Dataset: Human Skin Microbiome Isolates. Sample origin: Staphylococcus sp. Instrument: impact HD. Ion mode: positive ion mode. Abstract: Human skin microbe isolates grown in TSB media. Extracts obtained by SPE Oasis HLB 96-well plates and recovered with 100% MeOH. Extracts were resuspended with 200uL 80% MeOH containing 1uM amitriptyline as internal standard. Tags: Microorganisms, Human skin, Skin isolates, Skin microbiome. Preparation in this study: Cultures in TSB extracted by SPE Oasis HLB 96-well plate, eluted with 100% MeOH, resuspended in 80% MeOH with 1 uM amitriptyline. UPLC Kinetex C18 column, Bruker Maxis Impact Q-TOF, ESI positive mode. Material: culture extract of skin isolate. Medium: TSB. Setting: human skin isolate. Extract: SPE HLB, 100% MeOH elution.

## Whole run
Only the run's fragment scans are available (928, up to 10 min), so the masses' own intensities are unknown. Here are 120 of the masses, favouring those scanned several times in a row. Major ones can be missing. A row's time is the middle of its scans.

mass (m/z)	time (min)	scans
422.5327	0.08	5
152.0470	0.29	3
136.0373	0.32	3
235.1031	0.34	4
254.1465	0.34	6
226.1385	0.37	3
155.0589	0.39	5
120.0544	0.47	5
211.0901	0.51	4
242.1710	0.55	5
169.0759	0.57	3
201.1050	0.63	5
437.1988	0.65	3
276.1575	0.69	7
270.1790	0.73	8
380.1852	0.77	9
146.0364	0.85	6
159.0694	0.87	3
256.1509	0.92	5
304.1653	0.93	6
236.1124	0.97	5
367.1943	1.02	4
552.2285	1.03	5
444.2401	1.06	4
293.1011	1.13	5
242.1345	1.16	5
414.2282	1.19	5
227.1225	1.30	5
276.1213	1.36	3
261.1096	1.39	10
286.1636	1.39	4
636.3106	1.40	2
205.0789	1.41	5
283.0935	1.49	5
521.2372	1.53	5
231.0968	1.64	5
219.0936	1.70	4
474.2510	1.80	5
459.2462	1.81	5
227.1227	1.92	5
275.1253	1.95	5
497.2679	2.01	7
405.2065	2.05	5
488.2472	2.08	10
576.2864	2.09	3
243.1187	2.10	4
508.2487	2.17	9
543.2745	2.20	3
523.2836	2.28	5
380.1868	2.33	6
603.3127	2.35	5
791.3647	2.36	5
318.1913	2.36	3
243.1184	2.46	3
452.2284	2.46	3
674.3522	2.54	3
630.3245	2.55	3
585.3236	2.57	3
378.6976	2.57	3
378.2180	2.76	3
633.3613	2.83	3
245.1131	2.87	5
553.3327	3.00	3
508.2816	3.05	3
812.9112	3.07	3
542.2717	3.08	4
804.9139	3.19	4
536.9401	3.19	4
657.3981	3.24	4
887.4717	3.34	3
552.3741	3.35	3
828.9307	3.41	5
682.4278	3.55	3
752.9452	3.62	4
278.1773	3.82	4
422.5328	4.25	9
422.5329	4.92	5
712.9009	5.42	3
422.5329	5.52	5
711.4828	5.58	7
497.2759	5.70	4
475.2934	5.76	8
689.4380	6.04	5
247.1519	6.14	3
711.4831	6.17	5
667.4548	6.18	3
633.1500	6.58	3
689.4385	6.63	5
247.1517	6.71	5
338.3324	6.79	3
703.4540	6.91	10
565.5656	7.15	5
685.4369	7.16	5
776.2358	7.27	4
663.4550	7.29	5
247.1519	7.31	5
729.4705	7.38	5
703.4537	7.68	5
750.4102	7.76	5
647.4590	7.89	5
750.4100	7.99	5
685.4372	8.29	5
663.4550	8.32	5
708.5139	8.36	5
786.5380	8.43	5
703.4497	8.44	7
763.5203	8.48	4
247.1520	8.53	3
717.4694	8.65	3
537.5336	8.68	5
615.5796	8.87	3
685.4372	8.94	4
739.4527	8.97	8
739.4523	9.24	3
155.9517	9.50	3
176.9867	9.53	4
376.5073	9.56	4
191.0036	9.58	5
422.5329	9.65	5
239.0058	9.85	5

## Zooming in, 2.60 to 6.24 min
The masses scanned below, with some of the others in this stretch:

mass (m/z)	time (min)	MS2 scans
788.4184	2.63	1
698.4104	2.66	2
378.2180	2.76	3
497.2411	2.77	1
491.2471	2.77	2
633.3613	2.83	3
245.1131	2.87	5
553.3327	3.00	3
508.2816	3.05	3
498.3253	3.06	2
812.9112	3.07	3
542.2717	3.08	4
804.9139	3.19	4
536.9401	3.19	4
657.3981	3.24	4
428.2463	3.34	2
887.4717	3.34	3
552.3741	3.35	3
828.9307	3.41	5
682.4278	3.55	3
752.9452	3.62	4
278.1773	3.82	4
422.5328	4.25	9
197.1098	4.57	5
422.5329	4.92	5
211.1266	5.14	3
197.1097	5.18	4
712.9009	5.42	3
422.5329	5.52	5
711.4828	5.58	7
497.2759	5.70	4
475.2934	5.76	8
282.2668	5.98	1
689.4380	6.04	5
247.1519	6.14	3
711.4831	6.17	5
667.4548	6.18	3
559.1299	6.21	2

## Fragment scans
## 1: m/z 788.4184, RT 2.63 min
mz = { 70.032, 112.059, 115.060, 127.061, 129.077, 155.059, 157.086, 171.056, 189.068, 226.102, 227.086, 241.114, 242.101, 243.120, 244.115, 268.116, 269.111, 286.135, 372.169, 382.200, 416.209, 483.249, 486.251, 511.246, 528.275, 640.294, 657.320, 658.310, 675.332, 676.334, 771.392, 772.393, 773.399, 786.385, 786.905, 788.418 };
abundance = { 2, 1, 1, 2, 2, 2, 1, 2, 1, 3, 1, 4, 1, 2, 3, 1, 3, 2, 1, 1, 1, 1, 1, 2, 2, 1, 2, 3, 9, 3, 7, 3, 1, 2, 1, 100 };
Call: Precursor loses NH3 to 771.392. Small ions: 157.086 C8H13O3+.

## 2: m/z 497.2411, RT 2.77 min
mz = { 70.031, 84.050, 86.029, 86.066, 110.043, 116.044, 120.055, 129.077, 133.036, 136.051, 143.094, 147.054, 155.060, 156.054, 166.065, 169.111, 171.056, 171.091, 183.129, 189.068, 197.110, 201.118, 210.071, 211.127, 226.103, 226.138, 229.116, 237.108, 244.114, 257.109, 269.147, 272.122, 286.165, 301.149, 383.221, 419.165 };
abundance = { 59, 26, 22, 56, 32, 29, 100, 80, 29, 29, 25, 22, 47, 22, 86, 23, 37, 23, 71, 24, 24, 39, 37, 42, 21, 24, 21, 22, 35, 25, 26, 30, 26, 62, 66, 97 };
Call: Small ions: 171.091 C11H11N2+.

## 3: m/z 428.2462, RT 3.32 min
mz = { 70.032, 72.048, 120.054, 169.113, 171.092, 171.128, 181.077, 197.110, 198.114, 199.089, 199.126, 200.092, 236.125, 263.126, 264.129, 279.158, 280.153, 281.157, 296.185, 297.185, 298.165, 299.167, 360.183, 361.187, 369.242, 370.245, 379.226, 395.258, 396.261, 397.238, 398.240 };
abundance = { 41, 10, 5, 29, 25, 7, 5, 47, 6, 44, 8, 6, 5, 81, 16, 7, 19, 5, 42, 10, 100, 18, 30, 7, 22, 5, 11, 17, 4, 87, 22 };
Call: Precursor loses C5H8 to 360.183. Small ions: 171.092 C11H11N2+.

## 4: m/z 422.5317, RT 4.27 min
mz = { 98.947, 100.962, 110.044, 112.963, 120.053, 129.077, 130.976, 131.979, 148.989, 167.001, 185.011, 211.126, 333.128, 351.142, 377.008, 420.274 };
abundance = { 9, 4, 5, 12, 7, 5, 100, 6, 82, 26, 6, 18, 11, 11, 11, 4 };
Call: Reads as inorganic or metal-containing ion.

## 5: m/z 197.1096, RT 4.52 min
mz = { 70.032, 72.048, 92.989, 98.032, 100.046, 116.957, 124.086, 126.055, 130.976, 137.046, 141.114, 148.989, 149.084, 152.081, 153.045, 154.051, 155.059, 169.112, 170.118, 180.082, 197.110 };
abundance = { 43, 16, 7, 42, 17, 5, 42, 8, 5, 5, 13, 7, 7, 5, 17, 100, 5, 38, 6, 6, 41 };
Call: No annotation.

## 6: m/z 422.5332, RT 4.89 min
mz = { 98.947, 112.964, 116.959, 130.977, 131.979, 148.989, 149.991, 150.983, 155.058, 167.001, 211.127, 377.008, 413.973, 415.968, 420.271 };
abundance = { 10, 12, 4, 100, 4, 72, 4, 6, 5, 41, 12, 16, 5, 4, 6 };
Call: Reads as inorganic or metal-containing ion.

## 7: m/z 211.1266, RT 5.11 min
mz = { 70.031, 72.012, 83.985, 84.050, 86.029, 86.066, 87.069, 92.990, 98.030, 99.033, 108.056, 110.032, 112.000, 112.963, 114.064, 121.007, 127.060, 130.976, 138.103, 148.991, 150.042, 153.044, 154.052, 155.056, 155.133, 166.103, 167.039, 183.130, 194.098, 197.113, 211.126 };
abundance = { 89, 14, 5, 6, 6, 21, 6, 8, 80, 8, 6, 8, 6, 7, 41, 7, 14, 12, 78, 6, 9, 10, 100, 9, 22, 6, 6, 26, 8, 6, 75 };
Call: Precursor loses CO to 183.130.

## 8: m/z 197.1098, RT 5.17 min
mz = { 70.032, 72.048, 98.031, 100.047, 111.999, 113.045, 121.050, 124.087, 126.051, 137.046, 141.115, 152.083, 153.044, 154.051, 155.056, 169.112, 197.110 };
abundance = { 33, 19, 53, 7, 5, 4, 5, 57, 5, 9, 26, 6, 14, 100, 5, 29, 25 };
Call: Not annotated.

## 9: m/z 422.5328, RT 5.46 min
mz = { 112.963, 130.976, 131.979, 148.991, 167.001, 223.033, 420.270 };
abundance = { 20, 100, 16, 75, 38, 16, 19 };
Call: Reads as inorganic or metal-containing ion.

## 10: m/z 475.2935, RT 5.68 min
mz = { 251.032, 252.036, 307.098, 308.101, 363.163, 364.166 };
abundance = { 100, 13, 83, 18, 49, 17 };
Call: Ion formula probably C26H35N8O+. This ion alone may not settle the call. Much of the strong signal is not assigned to this ion.

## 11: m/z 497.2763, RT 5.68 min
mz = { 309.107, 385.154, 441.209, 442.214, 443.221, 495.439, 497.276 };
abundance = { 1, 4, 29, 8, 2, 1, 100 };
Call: Ion formula probably C26H34N8NaO+. This scan alone may not settle the call.

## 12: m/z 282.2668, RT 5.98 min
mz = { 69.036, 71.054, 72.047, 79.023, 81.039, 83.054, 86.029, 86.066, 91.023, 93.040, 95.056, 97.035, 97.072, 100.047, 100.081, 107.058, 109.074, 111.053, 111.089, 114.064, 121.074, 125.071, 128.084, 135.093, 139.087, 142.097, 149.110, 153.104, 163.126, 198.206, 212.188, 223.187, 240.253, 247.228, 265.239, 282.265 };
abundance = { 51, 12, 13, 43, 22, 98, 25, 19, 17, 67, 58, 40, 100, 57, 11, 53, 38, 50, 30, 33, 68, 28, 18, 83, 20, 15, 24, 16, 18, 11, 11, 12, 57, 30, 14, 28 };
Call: Precursor loses NH3 to 265.239, H2O + NH3 to 247.228.

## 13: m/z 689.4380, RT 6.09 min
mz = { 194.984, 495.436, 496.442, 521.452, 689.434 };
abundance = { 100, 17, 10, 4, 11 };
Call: Ion formula probably C34H67NaO10P+.
Fragment ions: 689.434 precursor; 521.452 C31H62NaO4+

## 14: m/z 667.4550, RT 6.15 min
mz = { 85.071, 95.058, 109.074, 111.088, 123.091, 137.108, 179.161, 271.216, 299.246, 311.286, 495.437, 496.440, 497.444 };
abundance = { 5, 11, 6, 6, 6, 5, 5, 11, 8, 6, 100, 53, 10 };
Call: Ion formula probably C34H68O10P+. This scan alone may not settle the call.

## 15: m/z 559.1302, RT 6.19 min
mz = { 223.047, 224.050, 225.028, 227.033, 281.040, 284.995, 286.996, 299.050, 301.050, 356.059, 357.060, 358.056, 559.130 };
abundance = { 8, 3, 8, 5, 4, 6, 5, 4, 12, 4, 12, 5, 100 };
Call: Ion formula probably C26H25ClN6NaO3S+. This scan alone may not settle the call.
Candidates for C26H25ClN6O3S [M+Na]+, with the chance of each: N#CCCN(C1CCCC1)S(=O)(=O)c1ccc(Nc2ncc3c(n2)-c2ccc(Cl)cc2NC(=O)C3)cc1 (0.08); [C-]#[N+]CCN(C1CCCC1)S(=O)(=O)c1ccc(Nc2ncc3c(n2)-c2ccc(Cl)cc2NC(=O)C3)cc1 (0.03); none of these (0.89)

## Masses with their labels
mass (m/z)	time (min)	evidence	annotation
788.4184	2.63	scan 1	not assigned
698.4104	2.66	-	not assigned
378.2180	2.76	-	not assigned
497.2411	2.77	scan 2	not assigned
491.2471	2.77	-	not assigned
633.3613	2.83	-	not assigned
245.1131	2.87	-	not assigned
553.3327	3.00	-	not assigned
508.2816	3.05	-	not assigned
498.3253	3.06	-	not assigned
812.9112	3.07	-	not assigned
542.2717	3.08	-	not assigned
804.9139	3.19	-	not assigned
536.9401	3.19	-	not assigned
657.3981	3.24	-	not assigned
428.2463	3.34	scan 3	not assigned
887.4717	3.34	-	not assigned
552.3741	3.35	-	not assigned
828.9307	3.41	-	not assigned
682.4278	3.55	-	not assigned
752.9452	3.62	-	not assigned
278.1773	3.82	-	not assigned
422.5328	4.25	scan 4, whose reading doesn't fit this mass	not assigned
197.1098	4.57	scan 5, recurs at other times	not assigned (perhaps background, or a peak's tail)
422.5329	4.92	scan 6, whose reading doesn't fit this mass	not assigned
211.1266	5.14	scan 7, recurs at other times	not assigned (perhaps background, or a peak's tail)
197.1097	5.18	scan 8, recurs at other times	not assigned (perhaps background, or a peak's tail)
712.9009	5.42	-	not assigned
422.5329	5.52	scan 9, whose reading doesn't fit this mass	not assigned
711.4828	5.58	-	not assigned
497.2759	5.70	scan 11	tentatively C26H34N8NaO+
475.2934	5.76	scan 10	tentatively C26H35N8O+ (the spectrum may be mixed)
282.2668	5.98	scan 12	not assigned
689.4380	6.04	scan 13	tentatively C34H67NaO10P+
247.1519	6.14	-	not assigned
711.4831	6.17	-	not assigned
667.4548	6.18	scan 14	tentatively C34H68O10P+
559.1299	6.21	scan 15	tentatively C26H25ClN6NaO3S+